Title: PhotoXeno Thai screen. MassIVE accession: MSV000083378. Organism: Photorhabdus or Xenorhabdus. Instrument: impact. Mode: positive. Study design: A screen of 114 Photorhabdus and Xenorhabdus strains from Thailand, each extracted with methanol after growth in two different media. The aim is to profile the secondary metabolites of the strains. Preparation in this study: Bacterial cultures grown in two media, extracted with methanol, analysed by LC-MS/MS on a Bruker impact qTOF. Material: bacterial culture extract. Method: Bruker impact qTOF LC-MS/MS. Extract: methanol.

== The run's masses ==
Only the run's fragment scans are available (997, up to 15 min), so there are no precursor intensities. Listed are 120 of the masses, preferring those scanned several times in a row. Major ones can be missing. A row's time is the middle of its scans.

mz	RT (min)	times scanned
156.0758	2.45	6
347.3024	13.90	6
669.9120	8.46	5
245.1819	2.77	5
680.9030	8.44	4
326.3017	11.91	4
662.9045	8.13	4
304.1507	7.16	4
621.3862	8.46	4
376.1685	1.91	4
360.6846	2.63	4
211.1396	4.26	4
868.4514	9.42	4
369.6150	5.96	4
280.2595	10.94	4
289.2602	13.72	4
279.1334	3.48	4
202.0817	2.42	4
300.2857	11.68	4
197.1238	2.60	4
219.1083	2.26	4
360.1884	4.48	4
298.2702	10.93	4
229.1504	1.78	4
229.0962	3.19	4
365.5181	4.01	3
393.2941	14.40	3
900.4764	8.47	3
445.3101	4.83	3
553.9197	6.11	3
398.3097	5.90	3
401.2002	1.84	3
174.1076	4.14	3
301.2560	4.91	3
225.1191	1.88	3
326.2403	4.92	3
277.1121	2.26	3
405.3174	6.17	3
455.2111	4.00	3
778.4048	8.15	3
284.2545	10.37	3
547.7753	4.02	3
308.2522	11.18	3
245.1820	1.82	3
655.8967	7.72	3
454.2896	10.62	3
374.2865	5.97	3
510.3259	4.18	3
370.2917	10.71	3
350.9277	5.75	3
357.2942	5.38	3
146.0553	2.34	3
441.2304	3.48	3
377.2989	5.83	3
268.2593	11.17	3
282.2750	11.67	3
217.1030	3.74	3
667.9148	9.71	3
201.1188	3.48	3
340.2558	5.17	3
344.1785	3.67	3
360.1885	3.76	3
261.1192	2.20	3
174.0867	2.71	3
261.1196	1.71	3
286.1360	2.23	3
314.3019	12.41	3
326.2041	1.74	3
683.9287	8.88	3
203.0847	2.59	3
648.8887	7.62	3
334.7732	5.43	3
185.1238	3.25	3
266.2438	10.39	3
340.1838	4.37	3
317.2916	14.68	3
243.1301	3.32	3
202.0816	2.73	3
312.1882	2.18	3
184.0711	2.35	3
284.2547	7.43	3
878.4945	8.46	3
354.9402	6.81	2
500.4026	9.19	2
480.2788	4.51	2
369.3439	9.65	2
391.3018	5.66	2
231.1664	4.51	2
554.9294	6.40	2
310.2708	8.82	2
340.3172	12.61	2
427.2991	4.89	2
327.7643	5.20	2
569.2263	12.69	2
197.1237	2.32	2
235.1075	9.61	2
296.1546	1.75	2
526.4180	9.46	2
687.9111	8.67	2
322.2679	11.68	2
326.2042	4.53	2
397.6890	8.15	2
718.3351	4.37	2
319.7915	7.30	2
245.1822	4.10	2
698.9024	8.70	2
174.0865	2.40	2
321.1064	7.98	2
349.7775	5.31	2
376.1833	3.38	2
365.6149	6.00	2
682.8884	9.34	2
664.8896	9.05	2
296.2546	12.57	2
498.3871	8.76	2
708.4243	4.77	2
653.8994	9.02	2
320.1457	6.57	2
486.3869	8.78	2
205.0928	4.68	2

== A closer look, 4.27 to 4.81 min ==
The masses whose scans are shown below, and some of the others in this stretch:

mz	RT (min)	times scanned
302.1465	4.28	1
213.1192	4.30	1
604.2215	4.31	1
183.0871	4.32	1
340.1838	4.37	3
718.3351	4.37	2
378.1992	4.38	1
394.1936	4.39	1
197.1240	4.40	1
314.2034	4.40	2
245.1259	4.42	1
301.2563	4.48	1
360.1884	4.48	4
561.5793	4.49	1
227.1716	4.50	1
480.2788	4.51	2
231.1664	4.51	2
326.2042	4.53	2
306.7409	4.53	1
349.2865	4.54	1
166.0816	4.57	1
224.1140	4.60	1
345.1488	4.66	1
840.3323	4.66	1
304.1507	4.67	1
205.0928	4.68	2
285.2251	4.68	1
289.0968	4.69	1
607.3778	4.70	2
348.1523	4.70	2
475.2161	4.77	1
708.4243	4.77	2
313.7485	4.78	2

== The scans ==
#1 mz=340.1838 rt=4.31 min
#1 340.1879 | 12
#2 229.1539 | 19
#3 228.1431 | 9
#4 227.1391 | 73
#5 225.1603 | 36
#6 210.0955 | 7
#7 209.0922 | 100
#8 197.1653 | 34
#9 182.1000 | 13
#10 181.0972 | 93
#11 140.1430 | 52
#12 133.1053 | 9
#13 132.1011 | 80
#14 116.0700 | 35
Tentative composition C16H26N3O5+. A better scan would help confirm this.
Fragment ions: 116.0700 C5H10NO2+ | 132.1011 C6H14NO2+ | 140.1430 C9H18N+ | 181.0972 C9H13N2O2+ | 197.1653 C11H21N2O+ | 209.0922 C10H13N2O3+ | 225.1603 C12H21N2O2+ | 227.1391 C11H19N2O3+ | 229.1539 C11H21N2O3+ | 340.1879 precursor

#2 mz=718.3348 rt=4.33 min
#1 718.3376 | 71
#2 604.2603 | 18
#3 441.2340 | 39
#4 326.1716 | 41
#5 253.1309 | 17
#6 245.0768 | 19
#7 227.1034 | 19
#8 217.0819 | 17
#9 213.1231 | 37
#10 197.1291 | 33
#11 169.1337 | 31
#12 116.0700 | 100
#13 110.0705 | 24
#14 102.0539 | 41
By mass alone: 116.0700 C5H10NO2+, 102.0539 C4H8NO2+. No formula scored well. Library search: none.

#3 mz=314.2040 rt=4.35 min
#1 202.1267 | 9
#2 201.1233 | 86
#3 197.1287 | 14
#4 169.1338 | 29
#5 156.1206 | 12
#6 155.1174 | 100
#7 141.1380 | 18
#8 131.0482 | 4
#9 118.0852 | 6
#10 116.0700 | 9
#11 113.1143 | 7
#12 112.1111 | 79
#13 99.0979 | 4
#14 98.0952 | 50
Likely formula C15H27N3O4 ([M+H]+, ion C15H28N3O4+).
Fragment ions: 98.0952 C6H12N+ | 112.1111 C7H14N+ | 116.0700 C5H10NO2+ | 118.0852 C5H12NO2+ | 141.1380 C8H17N2+ | 155.1174 C8H15N2O+ | 169.1338 C9H17N2O+ | 197.1287 C10H17N2O2+ | 201.1233 C9H17N2O3+

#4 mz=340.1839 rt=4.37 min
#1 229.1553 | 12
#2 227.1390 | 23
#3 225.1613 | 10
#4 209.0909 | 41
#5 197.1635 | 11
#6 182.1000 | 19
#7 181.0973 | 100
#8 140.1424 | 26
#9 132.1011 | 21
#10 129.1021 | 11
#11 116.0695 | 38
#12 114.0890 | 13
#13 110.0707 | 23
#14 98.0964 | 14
Likely formula C16H25N3O5 ([M+H]+, ion C16H26N3O5+). A better scan would help confirm this.
Fragment ions: 98.0964 C6H12N+ | 110.0707 C5H8N3+ | 114.0890 C6H12NO+ | 116.0695 C5H10NO2+ | 132.1011 C6H14NO2+ | 140.1424 C9H18N+ | 181.0973 C9H13N2O2+ | 197.1635 C11H21N2O+ | 209.0909 C10H13N2O3+ | 227.1390 C11H19N2O3+ | 229.1553 C11H21N2O3+

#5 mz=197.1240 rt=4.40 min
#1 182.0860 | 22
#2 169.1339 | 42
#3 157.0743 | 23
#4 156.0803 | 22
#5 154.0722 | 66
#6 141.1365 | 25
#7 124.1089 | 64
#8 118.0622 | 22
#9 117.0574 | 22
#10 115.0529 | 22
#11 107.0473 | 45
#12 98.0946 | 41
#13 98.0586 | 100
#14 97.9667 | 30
By mass alone: 141.1365 C8H17N2+, 98.0946 C6H12N+. No formula scored well. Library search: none.

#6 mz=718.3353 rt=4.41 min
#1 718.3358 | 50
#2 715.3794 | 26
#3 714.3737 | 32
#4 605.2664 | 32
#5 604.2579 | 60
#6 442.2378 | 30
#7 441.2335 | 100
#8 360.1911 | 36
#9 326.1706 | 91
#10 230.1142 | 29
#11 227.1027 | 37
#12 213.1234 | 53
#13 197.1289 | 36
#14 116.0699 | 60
By mass alone: 116.0699 C5H10NO2+. No formula scored well. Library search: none.

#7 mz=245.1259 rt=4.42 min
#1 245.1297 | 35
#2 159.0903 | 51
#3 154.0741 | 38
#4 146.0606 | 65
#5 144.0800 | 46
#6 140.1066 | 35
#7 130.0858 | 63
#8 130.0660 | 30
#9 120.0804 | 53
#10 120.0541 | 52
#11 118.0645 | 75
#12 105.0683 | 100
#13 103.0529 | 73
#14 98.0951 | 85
Tentative composition C14H17N2O2+.
Fragment ions: 98.0951 C6H12N+ | 103.0529 C8H7+ | 105.0683 C8H9+ | 118.0645 C8H8N+ | 120.0804 C8H10N+ | 130.0660 C9H8N+ | 130.0858 C6H12NO2+ | 140.1066 C8H14NO+ | 144.0800 C10H10N+ | 146.0606 C9H8NO+ (loss of C5H9NO) | 159.0903 C10H11N2+ (loss of C4H6O2) | 245.1297 precursor

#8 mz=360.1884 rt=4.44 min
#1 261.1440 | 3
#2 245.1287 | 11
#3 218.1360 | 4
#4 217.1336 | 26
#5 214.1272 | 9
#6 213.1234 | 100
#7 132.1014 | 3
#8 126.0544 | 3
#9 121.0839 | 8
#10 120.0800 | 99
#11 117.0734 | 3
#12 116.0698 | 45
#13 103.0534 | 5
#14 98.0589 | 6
Likely Phe-Pro-Pro, NC(Cc1ccccc1)C(=O)N1CCCC1C(=O)N1CCCC1C(=O)O or a close isomer (C19H25N3O4, [M+H]+). Class: Polypeptides.
Fragment ions: 98.0589 C5H8NO+ | 103.0534 C8H7+ | 116.0698 C5H10NO2+ | 120.0800 C8H10N+ | 213.1234 C10H17N2O3+ | 217.1336 C13H17N2O+ | 245.1287 C14H17N2O2+

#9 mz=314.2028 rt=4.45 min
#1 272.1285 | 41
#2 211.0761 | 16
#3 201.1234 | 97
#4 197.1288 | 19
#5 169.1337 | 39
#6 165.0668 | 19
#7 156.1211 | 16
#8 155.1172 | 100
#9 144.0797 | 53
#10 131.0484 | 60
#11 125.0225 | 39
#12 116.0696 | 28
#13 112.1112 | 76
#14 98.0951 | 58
The ion is C15H28N3O4+. Class: Carboxylic acids and derivatives. A better scan would help confirm this.
Fragment ions: 98.0951 C6H12N+ | 112.1112 C7H14N+ | 116.0696 C5H10NO2+ | 125.0225 C6H5O3+ | 131.0484 C9H7O+ | 144.0797 C10H10N+ | 155.1172 C8H15N2O+ | 165.0668 C8H9N2O2+ | 169.1337 C9H17N2O+ | 197.1288 C10H17N2O2+ | 201.1234 C9H17N2O3+

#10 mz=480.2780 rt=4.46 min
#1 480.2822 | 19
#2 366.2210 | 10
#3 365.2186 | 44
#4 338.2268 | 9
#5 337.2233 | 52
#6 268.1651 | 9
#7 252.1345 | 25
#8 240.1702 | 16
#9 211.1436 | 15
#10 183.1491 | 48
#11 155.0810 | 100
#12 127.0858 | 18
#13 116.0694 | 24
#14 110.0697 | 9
Tentatively CCC(C)C(NC(=O)C1CCCN1C(=O)CNC(=O)C1CCCN1)C(=O)N1CCCC1C(=O)O or a related isomer (C23H37N5O6, [M+H]+). Class: Polypeptides.
Fragment ions: 110.0697 C5H8N3+ | 116.0694 C5H10NO2+ | 127.0858 C6H11N2O+ | 155.0810 C7H11N2O2+ | 183.1491 C10H19N2O+ | 211.1436 C11H19N2O2+ | 240.1702 C12H22N3O2+ | 365.2186 C18H29N4O4+ | 480.2822 precursor

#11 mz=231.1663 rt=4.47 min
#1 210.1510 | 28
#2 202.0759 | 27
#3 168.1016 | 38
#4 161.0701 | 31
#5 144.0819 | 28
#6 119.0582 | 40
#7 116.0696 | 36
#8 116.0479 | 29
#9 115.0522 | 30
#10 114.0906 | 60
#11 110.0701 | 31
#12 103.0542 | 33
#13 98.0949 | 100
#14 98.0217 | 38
By mass alone: 98.0949 C6H12N+. Tentative formulas, best first: C11H23N2O3+ 0.10. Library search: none.

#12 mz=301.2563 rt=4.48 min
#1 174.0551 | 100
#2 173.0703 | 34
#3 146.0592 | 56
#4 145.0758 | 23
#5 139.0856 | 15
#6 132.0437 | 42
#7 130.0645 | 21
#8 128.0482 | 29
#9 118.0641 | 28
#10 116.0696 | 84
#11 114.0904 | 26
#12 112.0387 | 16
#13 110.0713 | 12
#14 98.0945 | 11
By mass alone: 116.0696 C5H10NO2+, 98.0945 C6H12N+. No formula scored well. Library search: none.

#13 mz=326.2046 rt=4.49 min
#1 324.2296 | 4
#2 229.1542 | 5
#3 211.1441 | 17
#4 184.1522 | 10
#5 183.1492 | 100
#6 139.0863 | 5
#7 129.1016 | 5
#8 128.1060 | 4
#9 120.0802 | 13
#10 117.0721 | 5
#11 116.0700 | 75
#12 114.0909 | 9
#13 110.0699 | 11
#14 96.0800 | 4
Likely formula C16H27N3O4 ([M+H]+, ion C16H28N3O4+).
Fragment ions: 96.0800 C6H10N+ | 110.0699 C5H8N3+ | 114.0909 C6H12NO+ | 116.0700 C5H10NO2+ | 120.0802 C8H10N+ | 128.1060 C7H14NO+ | 139.0863 C7H11N2O+ | 183.1492 C10H19N2O+ | 211.1441 C11H19N2O2+ | 229.1542 C11H21N2O3+ (loss of C5H7NO)

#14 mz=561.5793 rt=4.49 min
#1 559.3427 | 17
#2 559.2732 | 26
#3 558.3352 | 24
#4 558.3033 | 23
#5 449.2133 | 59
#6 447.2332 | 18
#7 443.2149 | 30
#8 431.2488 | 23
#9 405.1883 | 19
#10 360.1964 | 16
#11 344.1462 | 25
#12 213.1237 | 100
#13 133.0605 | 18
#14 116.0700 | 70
By mass alone: 116.0700 C5H10NO2+. No formula scored well. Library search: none.

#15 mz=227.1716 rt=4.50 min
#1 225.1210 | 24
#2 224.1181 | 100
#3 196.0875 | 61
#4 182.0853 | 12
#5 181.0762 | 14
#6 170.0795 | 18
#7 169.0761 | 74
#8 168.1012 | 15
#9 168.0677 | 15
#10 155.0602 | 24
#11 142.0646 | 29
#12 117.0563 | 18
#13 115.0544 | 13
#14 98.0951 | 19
By mass alone: 98.0951 C6H12N+. No formula scored well. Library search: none.

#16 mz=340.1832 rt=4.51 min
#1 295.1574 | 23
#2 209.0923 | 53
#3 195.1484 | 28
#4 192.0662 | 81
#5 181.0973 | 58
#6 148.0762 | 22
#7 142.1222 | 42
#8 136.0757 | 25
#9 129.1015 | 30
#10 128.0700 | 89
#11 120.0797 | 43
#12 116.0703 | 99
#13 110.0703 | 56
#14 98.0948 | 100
Tentative composition C16H26N3O5+. A better scan would help confirm this.
Fragment ions: 98.0948 C6H12N+ | 110.0703 C5H8N3+ | 116.0703 C5H10NO2+ | 120.0797 C8H10N+ | 128.0700 C6H10NO2+ | 136.0757 C8H10NO+ | 142.1222 C8H16NO+ | 148.0762 C9H10NO+ | 181.0973 C9H13N2O2+ | 192.0662 C10H10NO3+ | 195.1484 C11H19N2O+ | 209.0923 C10H13N2O3+

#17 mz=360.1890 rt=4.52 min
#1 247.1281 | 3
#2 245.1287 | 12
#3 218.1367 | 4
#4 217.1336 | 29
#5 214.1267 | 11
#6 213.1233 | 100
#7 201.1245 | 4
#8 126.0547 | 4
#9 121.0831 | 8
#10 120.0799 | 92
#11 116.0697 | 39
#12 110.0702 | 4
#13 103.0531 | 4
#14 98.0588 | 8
Likely Phe-Pro-Pro, NC(Cc1ccccc1)C(=O)N1CCCC1C(=O)N1CCCC1C(=O)O or a close isomer (C19H25N3O4, [M+H]+). Class: Polypeptides.
Fragment ions: 98.0588 C5H8NO+ | 116.0697 C5H10NO2+ | 120.0799 C8H10N+ | 213.1233 C10H17N2O3+ | 217.1336 C13H17N2O+ | 245.1287 C14H17N2O2+

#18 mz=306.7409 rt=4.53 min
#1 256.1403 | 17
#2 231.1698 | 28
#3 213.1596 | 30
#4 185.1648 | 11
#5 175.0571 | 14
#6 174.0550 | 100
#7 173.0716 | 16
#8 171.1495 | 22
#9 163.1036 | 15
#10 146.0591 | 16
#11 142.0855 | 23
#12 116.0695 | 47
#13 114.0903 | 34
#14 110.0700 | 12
No formula scored well. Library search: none.

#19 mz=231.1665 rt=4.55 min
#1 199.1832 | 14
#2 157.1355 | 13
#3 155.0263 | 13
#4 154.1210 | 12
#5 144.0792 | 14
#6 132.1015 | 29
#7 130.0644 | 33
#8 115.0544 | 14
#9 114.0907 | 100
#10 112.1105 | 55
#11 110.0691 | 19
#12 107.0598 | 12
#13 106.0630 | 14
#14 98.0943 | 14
By mass alone: 112.1105 C7H14N+, 98.0943 C6H12N+. Tentative formulas, best first: C11H23N2O3+ 0.10. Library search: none.

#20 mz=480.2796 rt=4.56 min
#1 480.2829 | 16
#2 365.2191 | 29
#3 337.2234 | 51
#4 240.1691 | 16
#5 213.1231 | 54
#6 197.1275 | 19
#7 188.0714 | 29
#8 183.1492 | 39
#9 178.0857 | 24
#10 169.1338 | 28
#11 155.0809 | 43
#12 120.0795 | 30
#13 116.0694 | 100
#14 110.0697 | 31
Tentatively CCC(C)C(NC(=O)C1CCCN1C(=O)CNC(=O)C1CCCN1)C(=O)N1CCCC1C(=O)O or a related isomer (C23H37N5O6, [M+H]+). Class: Polypeptides. A better scan would help confirm this.
Possible structures for C23H37N5O6 [M+H]+ (probability): CCC(C)C(NC(=O)C1CCCN1C(=O)CNC(=O)C1CCCN1)C(=O)N1CCCC1C(=O)O (28%) | CC(C)CC(NC(=O)C1CCCN1C(=O)CNC(=O)C1CCCN1)C(=O)N1CCCC1C(=O)O (in silico) (4%) | none of these (68%)
Fragment ions: 110.0697 C5H8N3+ | 116.0694 C5H10NO2+ | 120.0795 C8H10N+ | 155.0809 C7H11N2O2+ | 169.1338 C9H17N2O+ | 178.0857 C10H12NO2+ | 183.1492 C10H19N2O+ | 188.0714 C11H10NO2+ | 197.1275 C10H17N2O2+ | 213.1231 C10H17N2O3+ | 240.1691 C12H22N3O2+ | 480.2829 precursor

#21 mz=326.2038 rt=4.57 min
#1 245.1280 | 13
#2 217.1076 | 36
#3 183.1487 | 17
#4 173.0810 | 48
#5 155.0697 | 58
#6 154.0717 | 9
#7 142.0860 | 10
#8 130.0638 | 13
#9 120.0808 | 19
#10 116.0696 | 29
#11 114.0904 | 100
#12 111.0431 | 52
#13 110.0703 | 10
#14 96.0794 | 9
Likely formula C16H27N3O4 ([M+H]+, ion C16H28N3O4+). A better scan would help confirm this.
Fragment ions: 96.0794 C6H10N+ | 110.0703 C5H8N3+ | 111.0431 C6H7O2+ | 114.0904 C6H12NO+ | 116.0696 C5H10NO2+ | 120.0808 C8H10N+ | 130.0638 C9H8N+ | 142.0860 C7H12NO2+ | 155.0697 C8H11O3+ | 173.0810 C8H13O4+ | 183.1487 C10H19N2O+ | 245.1280 C14H17N2O2+

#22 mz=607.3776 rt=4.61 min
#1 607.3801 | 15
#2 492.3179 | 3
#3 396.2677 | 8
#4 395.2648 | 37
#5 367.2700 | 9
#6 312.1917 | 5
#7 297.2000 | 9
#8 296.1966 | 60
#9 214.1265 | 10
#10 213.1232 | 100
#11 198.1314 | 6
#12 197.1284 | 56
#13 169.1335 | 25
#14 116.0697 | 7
Tentatively CC(C)C(NC(=O)C1CCCN1)C(=O)NC(C(=O)NC(C(=O)N1CCCC1C(=O)N1CCCC1C(=O)O)C(C)C)C(C)C or a related isomer (C30H50N6O7, [M+H]+). Class: Polypeptides.
Fragment ions: 116.0697 C5H10NO2+ | 169.1335 C9H17N2O+ | 197.1284 C10H17N2O2+ | 213.1232 C10H17N2O3+ | 607.3801 precursor

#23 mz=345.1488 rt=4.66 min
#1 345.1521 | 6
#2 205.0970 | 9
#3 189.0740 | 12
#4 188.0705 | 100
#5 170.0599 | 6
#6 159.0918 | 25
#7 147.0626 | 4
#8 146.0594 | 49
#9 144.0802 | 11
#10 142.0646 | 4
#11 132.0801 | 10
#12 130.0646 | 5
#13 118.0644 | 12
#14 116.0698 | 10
The ion is C14H26NaO8+. Another ion of the same compound would help confirm this. Some main peaks are unassigned, so the spectrum may be mixed.

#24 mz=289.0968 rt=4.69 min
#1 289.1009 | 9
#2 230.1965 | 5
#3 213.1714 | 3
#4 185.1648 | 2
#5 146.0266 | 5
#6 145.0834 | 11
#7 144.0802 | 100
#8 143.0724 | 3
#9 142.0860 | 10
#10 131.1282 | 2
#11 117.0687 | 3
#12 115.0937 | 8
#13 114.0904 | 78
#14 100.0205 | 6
Tentative formulas, best first: C15H17N2O2S+ 0.25. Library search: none.

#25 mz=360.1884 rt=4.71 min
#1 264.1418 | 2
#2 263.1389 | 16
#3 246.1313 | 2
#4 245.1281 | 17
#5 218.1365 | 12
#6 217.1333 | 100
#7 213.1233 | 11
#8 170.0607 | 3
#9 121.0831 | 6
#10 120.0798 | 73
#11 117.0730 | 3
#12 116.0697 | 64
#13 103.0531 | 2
Tentatively Pro-Phe-Pro, O=C(NC(Cc1ccccc1)C(=O)N1CCCC1C(=O)O)C1CCCN1 or a related isomer (C19H25N3O4, [M+H]+).
Fragment ions: 116.0697 C5H10NO2+ | 120.0798 C8H10N+ | 213.1233 C10H17N2O3+ | 217.1333 C13H17N2O+ | 245.1281 C14H17N2O2+ | 263.1389 C14H19N2O3+ (loss of C5H7NO)

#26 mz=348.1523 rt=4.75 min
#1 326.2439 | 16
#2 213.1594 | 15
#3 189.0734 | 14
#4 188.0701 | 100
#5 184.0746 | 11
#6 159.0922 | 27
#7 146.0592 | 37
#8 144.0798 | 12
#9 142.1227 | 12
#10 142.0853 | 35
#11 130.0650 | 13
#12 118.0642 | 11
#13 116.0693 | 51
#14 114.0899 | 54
Likely formula C17H21N3O5 ([M+H]+, ion C17H22N3O5+). Class: Carboxylic acids and derivatives.
Fragment ions: 114.0899 C6H12NO+ | 116.0693 C5H10NO2+ | 118.0642 C8H8N+ | 130.0650 C9H8N+ | 142.0853 C7H12NO2+ | 142.1227 C8H16NO+ | 144.0798 C10H10N+ | 146.0592 C9H8NO+ | 159.0922 C10H11N2+ | 184.0746 C12H10NO+ | 188.0701 C11H10NO2+

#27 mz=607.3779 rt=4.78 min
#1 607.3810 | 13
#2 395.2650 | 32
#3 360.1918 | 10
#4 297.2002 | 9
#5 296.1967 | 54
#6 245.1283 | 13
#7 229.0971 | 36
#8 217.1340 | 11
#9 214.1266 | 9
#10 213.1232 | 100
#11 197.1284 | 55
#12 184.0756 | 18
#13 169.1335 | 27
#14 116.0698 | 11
Tentatively CC(C)C(NC(=O)C1CCCN1)C(=O)NC(C(=O)NC(C(=O)N1CCCC1C(=O)N1CCCC1C(=O)O)C(C)C)C(C)C or a related isomer (C30H50N6O7, [M+H]+).
Possible structures for C30H50N6O7 [M+H]+ (probability): CC(C)C(NC(=O)C1CCCN1)C(=O)NC(C(=O)NC(C(=O)N1CCCC1C(=O)N1CCCC1C(=O)O)C(C)C)C(C)C (19%) | CC(C)C(N)C(=O)N1CCCC1C(=O)NC(C(=O)NC(C(=O)N1CCCC1C(=O)N1CCCC1C(=O)O)C(C)C)C(C)C (in silico) (4%) | none of these (77%)
Fragment ions: 116.0698 C5H10NO2+ | 169.1335 C9H17N2O+ | 184.0756 C12H10NO+ | 197.1284 C10H17N2O2+ | 213.1232 C10H17N2O3+ | 217.1340 C13H17N2O+ | 229.0971 C13H13N2O2+ | 360.1918 C19H26N3O4+ | 607.3810 precursor

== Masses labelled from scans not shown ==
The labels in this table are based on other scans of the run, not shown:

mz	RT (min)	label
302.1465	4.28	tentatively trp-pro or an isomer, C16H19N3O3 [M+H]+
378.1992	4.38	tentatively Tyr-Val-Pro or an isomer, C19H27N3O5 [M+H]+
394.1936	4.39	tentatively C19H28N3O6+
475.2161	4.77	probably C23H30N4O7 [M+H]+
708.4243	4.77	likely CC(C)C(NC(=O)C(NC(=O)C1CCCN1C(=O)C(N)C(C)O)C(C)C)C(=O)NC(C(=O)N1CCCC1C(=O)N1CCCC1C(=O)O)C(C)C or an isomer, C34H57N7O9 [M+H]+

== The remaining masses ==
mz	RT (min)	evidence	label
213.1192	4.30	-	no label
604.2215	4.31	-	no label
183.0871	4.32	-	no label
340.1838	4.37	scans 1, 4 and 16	probably C16H25N3O5 [M+H]+
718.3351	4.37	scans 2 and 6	no label
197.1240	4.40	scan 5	no label
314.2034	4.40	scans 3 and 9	probably C15H27N3O4 [M+H]+
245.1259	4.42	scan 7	tentatively C14H17N2O2+
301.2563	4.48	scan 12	no label
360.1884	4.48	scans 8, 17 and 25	likely Phe-Pro-Pro or an isomer, C19H25N3O4 [M+H]+
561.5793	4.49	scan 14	no label
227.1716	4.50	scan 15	no label
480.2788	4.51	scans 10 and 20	tentatively CCC(C)C(NC(=O)C1CCCN1C(=O)CNC(=O)C1CCCN1)C(=O)N1CCCC1C(=O)O or an isomer, C23H37N5O6 [M+H]+
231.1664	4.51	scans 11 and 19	no label
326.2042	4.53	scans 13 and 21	probably C16H27N3O4 [M+H]+
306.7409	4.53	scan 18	no label
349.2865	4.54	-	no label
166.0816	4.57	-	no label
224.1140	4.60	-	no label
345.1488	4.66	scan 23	probably C14H26NaO8+ (the spectrum may be mixed)
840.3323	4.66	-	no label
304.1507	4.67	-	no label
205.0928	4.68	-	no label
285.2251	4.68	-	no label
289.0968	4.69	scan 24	no label
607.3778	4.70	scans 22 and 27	tentatively CC(C)C(NC(=O)C1CCCN1)C(=O)NC(C(=O)NC(C(=O)N1CCCC1C(=O)N1CCCC1C(=O)O)C(C)C)C(C)C or an isomer, C30H50N6O7 [M+H]+
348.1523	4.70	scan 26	probably C17H21N3O5 [M+H]+
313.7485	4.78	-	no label